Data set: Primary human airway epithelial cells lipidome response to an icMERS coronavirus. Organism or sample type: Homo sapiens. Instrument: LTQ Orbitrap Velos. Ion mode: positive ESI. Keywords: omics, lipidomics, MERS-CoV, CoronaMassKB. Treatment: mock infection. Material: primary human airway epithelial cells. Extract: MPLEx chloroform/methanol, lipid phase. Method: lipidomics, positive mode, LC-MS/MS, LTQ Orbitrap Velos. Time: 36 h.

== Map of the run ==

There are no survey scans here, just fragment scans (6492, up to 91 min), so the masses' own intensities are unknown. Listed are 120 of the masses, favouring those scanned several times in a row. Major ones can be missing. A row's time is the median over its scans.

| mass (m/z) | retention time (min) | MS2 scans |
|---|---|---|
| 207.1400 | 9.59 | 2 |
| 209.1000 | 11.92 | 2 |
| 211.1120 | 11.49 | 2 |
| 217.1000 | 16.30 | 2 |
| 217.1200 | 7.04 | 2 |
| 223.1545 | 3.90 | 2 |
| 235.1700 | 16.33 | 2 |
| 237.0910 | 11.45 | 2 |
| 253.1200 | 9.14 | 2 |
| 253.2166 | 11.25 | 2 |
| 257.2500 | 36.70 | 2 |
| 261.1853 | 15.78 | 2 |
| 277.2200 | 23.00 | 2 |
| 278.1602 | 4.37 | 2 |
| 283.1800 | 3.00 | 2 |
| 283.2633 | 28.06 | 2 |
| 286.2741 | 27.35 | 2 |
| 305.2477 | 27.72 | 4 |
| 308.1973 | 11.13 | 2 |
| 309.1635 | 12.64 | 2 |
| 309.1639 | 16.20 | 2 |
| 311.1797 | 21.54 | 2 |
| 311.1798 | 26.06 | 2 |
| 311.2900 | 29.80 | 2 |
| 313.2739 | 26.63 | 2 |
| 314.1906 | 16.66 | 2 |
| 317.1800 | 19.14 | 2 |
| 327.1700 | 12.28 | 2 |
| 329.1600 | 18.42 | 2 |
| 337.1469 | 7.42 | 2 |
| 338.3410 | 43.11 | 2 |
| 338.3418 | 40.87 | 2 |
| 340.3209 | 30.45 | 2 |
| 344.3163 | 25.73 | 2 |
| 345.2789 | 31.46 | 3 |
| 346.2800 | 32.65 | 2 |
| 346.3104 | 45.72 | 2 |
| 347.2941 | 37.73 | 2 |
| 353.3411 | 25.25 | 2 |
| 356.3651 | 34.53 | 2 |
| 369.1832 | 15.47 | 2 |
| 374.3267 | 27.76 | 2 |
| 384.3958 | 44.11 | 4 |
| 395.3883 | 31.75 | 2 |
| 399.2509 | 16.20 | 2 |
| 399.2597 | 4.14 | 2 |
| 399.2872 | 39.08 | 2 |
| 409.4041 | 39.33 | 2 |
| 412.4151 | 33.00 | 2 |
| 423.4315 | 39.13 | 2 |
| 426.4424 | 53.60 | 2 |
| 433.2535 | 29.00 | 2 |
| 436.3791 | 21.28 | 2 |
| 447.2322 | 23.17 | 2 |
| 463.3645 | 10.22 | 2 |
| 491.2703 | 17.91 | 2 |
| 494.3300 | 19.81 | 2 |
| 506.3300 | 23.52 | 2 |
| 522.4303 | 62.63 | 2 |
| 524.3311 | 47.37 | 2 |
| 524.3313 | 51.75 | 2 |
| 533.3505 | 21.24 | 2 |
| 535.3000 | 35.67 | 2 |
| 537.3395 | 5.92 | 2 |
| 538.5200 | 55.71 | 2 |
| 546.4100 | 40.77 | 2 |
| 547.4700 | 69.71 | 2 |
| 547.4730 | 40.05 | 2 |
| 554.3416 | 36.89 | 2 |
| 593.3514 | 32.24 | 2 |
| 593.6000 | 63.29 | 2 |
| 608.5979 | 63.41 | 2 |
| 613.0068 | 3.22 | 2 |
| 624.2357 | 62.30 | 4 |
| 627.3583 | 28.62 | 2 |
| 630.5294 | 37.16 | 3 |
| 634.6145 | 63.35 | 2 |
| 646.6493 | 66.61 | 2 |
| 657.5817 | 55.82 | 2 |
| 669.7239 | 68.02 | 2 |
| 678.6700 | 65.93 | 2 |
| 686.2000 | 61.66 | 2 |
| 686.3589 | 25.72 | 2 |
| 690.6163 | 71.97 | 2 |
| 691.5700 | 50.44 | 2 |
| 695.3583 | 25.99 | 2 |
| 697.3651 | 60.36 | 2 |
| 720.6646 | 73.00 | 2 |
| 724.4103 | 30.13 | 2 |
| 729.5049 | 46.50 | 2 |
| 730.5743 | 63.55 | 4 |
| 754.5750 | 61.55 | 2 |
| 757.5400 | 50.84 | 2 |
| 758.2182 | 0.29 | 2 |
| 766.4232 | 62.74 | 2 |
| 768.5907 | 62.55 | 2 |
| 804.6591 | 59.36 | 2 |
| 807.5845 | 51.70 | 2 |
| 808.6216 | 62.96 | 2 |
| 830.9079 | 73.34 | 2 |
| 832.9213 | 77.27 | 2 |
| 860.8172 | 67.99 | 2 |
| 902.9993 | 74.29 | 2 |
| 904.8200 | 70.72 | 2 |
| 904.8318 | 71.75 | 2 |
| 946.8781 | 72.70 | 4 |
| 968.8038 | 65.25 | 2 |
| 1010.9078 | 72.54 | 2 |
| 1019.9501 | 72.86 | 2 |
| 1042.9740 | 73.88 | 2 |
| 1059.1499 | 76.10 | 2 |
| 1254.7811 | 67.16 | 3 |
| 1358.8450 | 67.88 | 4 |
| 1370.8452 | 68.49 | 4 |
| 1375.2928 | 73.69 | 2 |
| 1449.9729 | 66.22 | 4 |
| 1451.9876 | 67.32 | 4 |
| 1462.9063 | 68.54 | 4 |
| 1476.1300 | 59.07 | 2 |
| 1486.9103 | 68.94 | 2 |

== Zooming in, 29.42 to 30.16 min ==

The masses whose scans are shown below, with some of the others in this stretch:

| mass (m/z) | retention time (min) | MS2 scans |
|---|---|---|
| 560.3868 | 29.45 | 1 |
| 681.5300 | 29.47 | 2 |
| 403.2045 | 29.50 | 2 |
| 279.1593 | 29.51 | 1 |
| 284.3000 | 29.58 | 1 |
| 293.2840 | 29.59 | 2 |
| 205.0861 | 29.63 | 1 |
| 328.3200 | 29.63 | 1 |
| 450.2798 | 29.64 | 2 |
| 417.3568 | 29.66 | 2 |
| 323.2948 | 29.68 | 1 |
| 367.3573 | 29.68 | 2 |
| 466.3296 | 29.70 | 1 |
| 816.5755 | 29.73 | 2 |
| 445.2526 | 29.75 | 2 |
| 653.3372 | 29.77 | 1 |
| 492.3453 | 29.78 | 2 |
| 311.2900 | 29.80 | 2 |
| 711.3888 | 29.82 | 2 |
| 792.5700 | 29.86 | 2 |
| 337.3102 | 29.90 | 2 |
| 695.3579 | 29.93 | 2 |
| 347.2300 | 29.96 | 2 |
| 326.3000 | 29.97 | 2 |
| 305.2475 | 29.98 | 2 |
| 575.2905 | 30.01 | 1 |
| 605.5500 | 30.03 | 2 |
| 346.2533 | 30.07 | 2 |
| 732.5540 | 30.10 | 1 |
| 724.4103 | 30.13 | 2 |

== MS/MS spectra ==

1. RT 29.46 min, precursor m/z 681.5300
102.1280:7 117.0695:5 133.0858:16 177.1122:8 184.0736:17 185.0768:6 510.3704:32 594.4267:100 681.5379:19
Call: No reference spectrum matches. No formula scored well. Small ions: 117.0695 C9H9+, 102.1280 C6H16N+.

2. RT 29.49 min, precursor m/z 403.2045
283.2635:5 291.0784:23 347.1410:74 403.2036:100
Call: Best ion formula, uncertain: C23H32O4P+.
Annotated peaks: 403.2036 C23H32O4P+ precursor; 347.1410 C19H24O4P+ (C4H8 lost); 291.0784 C15H16O4P+
Candidates for C23H31O4P [M+H]+, with the chance of each: Cc1cc2c(c(C(C)(C)C)c1)OP(=O)(O)Oc1c(cc(C)cc1C(C)(C)C)C2 46%; none of these 54%

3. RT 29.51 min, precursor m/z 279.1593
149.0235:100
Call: C16H23O4+; most likely C16H22O4 as [M+H]+. No structure assigned.
Annotated peaks: 149.0235 C8H5O3+

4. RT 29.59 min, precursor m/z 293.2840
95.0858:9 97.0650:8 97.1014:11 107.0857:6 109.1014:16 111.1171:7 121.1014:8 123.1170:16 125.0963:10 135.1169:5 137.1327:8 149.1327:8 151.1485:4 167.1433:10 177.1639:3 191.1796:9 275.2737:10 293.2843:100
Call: Composition C20H37O+; not identified further.
Annotated peaks: 293.2843 C20H37O+ precursor; 275.2737 C20H35+ (H2O lost); 191.1796 C14H23+; 177.1639 C13H21+; 167.1433 C11H19O+; 151.1485 C11H19+; 149.1327 C11H17+; 137.1327 C10H17+; 135.1169 C10H15+; 125.0963 C8H13O+; 123.1170 C9H15+; 121.1014 C9H13+; 111.1171 C8H15+; 109.1014 C8H13+; 107.0857 C8H11+; 97.1014 C7H13+; 97.0650 C6H9O+; 95.0858 C7H11+

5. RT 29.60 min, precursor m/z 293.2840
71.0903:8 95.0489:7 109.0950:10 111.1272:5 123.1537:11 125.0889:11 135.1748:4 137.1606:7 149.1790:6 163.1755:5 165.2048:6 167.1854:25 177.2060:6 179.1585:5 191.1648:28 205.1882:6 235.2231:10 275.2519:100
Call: Composition C20H37O+; not identified further. A better scan would help confirm this. Some main peaks are unassigned, so the spectrum may be mixed.

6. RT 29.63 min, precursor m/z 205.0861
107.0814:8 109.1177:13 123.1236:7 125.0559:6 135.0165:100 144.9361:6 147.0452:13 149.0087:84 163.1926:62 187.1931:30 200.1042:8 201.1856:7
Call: Best ion formula, uncertain: C12H13O3+. A better scan would help confirm this. Some main peaks are unassigned, so the spectrum may be mixed.

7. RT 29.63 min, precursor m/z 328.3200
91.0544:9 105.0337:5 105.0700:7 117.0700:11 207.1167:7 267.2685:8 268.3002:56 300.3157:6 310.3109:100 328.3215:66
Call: C20H42NO2+; most likely C20H41NO2 as [M+H]+. No structure assigned.
Annotated peaks: 328.3215 C20H42NO2+ precursor; 310.3109 C20H40NO+ (H2O lost); 268.3002 C18H38N+ (C2H4O2 lost); 267.2685 C18H35O+ (C2H7NO lost); 105.0700 C8H9+; 91.0544 C7H7+
Candidates for C20H41NO2 [M+H]+, with the chance of each: N-[(2S,3R)-3-hydroxyoctadecan-2-yl]acetamide, CCCCCCCCCCCCCCCC(O)C(C)NC(C)=O 10%; N-(18-hydroxyoctadecyl)acetamide, CC(=O)NCCCCCCCCCCCCCCCCCCO 7%; NAE 18:0, CCCCCCCCCCCCCCCCCC(=O)NCCO 4%; none of these 79%

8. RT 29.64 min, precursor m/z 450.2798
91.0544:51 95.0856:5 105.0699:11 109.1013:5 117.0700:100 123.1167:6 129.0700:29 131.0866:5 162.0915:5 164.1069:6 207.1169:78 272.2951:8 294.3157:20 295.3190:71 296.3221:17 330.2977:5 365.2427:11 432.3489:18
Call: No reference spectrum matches. No formula scored well. Small ions: 129.0700 C10H9+, 123.1167 C9H15+, 117.0700 C9H9+, 105.0699 C8H9+, 91.0544 C7H7+. Possible markers: 91.0544 (benzyl or tropylium).

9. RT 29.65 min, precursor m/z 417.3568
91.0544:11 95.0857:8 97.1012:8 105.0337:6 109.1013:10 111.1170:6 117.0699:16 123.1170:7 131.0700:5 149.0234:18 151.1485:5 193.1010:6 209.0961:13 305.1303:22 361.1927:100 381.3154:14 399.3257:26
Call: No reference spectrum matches. No formula scored well. Small ions: 123.1170 C9H15+, 117.0699 C9H9+, 111.1170 C8H15+, 109.1013 C8H13+, 97.1012 C7H13+, 95.0857 C7H11+, 91.0544 C7H7+.

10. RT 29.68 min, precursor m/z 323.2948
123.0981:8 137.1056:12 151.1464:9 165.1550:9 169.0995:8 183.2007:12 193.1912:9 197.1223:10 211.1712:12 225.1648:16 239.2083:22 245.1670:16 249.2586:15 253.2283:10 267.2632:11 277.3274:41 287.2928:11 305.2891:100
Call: Best ion formula, uncertain: C21H39O2+. A better scan would help confirm this. Some main peaks are unassigned, so the spectrum may be mixed.

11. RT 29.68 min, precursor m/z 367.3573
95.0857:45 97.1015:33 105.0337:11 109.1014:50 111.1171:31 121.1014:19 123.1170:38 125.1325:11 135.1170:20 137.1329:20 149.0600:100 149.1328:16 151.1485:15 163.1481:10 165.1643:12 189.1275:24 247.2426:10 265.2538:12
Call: C24H47O2+; most likely C24H46O2 as [M+H]+. No structure assigned.
Annotated peaks: 265.2538 C18H33O+; 165.1643 C12H21+; 163.1481 C12H19+; 151.1485 C11H19+; 149.1328 C11H17+; 137.1329 C10H17+; 135.1170 C10H15+; 125.1325 C9H17+; 123.1170 C9H15+; 121.1014 C9H13+; 111.1171 C8H15+; 109.1014 C8H13+; 97.1015 C7H13+; 95.0857 C7H11+

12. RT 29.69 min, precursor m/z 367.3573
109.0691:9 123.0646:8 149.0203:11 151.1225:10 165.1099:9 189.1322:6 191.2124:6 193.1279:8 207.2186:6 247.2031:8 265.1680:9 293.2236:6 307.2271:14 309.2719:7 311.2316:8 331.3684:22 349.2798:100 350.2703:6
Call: Best ion formula, uncertain: C24H47O2+. Some main peaks are unassigned, so the spectrum may be mixed.

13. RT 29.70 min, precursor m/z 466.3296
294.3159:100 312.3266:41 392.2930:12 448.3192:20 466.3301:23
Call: C23H49NO6P+; most likely C23H48NO6P as [M+H]+. No structure assigned. Class: Glycerophospholipids.
Annotated peaks: 466.3301 C23H49NO6P+ precursor; 448.3192 C23H47NO5P+ (H2O lost); 392.2930 C20H43NO4P+ (C3H6O2 lost); 312.3266 C20H42NO+; 294.3159 C20H40N+

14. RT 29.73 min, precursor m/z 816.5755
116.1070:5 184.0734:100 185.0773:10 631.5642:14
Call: [M+H]+ of PS 38:2, C44H82NO10P.
Annotated peaks: 631.5642 C41H75O4+; 184.0734 C5H15NO4P+; 116.1070 C6H14NO+

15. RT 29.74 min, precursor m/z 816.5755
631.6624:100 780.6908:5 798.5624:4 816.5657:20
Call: Composition C44H83NO10P+; not identified further. A better scan would help confirm this. Some main peaks are unassigned, so the spectrum may be mixed.

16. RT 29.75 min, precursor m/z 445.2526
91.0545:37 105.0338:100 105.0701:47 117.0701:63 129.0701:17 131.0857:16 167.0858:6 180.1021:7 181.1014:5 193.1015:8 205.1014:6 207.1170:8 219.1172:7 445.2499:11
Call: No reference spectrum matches. Ranked ion formulas (unconfirmed): C33H33O+, score 0.48; C25H37N2O3S+, score 0.13. Small ions: 131.0857 C10H11+, 129.0701 C10H9+, 117.0701 C9H9+, 105.0701 C8H9+, 91.0545 C7H7+. Possible markers: 91.0545 (benzyl or tropylium).

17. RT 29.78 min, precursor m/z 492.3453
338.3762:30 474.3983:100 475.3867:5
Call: Composition C25H51NO6P+; not identified further. A better scan would help confirm this. Some main peaks are unassigned, so the spectrum may be mixed.

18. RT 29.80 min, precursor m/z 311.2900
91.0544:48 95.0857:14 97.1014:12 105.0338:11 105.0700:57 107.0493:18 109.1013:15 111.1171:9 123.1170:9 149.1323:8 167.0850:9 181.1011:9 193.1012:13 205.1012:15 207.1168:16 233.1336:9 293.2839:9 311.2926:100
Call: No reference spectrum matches. No formula scored well. Small ions: 111.1171 C8H15+, 109.1013 C8H13+, 107.0493 C7H7O+, 105.0700 C8H9+, 97.1014 C7H13+, 95.0857 C7H11+, 91.0544 C7H7+. Possible markers: 91.0544 (benzyl or tropylium).

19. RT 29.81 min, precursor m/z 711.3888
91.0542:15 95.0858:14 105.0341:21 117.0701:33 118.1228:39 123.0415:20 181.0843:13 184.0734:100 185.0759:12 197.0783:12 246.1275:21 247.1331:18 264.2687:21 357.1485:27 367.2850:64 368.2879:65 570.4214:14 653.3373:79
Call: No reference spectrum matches. No formula scored well. Small ions: 118.1228 C6H16NO+, 117.0701 C9H9+, 95.0858 C7H11+, 91.0542 C7H7+.

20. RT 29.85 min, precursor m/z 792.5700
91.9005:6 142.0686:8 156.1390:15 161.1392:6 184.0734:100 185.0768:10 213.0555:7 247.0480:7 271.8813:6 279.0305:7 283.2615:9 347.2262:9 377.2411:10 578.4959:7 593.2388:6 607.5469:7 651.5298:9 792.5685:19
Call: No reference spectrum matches. No formula scored well. Small ions: 161.1392 C6H17N4O+, 156.1390 C9H18NO+.

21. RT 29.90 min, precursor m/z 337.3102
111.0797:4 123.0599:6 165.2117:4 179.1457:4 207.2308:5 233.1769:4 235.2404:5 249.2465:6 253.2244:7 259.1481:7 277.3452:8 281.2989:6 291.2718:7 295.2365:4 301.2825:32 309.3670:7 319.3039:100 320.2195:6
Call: C22H41O2+; most likely C22H40O2 as [M+H]+. No structure assigned.

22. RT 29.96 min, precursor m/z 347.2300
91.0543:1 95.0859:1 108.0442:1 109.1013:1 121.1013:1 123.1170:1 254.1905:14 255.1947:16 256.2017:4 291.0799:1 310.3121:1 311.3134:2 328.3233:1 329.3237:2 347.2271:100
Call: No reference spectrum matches. No formula scored well. Small ions: 123.1170 C9H15+, 121.1013 C9H13+, 109.1013 C8H13+, 95.0859 C7H11+, 91.0543 C7H7+.

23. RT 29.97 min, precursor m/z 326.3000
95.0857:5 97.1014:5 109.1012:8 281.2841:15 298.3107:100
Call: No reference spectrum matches. No formula scored well. Small ions: 109.1012 C8H13+, 95.0857 C7H11+.

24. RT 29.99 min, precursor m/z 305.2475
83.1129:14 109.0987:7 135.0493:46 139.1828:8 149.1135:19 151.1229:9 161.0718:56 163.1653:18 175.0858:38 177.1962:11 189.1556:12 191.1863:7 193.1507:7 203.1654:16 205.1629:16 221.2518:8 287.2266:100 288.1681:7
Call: Composition C20H33O2+; not identified further. A better scan would help confirm this. Some main peaks are unassigned, so the spectrum may be mixed.

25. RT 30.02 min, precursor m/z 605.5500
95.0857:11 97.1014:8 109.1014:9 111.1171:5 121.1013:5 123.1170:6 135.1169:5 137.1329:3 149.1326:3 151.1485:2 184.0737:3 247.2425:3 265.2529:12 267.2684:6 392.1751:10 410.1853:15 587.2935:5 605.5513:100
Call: Composition C39H73O4+; not identified further. Class: Glycerolipids.
Annotated peaks: 605.5513 C39H73O4+ precursor; 267.2684 C18H35O+; 265.2529 C18H33O+; 247.2425 C18H31+; 151.1485 C11H19+; 149.1326 C11H17+; 137.1329 C10H17+; 135.1169 C10H15+; 123.1170 C9H15+; 121.1013 C9H13+; 111.1171 C8H15+; 109.1014 C8H13+; 97.1014 C7H13+; 95.0857 C7H11+

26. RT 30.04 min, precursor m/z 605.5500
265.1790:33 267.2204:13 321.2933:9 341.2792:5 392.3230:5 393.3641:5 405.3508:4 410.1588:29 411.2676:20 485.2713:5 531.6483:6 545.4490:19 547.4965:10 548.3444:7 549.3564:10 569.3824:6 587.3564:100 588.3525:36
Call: Composition C39H73O4+; not identified further. A better scan would help confirm this.

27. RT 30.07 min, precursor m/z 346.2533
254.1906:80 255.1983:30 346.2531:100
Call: Best ion formula, uncertain: C25H32N+.
Annotated peaks: 346.2531 C25H32N+ precursor; 255.1983 C18H25N+•; 254.1906 C18H24N+ (C7H8 lost)

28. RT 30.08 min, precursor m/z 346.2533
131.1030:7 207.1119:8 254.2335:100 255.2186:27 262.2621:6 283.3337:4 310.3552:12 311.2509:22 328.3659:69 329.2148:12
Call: Best ion formula, uncertain: C25H32N+. A better scan would help confirm this.

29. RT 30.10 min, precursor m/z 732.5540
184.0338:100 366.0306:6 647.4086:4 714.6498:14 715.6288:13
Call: Best ion formula, uncertain: C40H79NO8P+. A better scan would help confirm this.

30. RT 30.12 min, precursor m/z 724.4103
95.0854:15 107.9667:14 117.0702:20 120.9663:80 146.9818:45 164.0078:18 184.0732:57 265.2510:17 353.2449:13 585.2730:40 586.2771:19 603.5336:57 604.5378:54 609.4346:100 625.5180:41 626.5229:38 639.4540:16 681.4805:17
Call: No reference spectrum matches. No formula scored well. Small ions: 117.0702 C9H9+, 95.0854 C7H11+.

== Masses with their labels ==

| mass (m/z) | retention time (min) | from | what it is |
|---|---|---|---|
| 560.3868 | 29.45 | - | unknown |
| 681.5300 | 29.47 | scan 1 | unknown |
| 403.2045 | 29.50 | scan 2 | tentatively C23H32O4P+ |
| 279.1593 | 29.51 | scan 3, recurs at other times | probably C16H22O4 [M+H]+ (perhaps background, or a peak's tail) |
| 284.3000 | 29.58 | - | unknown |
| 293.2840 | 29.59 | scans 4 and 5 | C20H37O+ |
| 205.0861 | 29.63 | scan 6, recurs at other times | tentatively C12H13O3+ (the spectrum may be mixed) (perhaps background, or a peak's tail) |
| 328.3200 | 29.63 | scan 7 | probably C20H41NO2 [M+H]+ |
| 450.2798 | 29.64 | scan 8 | unknown |
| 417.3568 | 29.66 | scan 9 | unknown |
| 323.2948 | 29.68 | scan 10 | tentatively C21H39O2+ (the spectrum may be mixed) |
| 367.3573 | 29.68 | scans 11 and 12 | probably C24H46O2 [M+H]+ |
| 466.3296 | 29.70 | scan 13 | probably C23H48NO6P [M+H]+ |
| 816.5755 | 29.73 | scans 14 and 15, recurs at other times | PS 38:2, C44H82NO10P [M+H]+ (perhaps background, or a peak's tail) |
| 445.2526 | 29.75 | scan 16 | unknown |
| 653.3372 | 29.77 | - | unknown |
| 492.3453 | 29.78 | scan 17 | probably C25H51NO6P+ (the spectrum may be mixed) |
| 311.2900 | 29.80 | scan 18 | unknown |
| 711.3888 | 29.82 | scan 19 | unknown |
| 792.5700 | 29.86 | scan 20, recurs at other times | unknown (perhaps background, or a peak's tail) |
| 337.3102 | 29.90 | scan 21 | probably C22H40O2 [M+H]+ |
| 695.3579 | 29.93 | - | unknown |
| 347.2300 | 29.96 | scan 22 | unknown |
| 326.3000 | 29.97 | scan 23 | unknown |
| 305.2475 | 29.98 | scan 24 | probably C20H33O2+ (the spectrum may be mixed) |
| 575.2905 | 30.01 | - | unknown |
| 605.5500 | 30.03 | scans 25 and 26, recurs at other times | C39H73O4+ (perhaps background, or a peak's tail) |
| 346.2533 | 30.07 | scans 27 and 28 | tentatively C25H32N+ |
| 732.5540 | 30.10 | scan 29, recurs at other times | tentatively C40H79NO8P+ (perhaps background, or a peak's tail) |
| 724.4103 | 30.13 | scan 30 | unknown |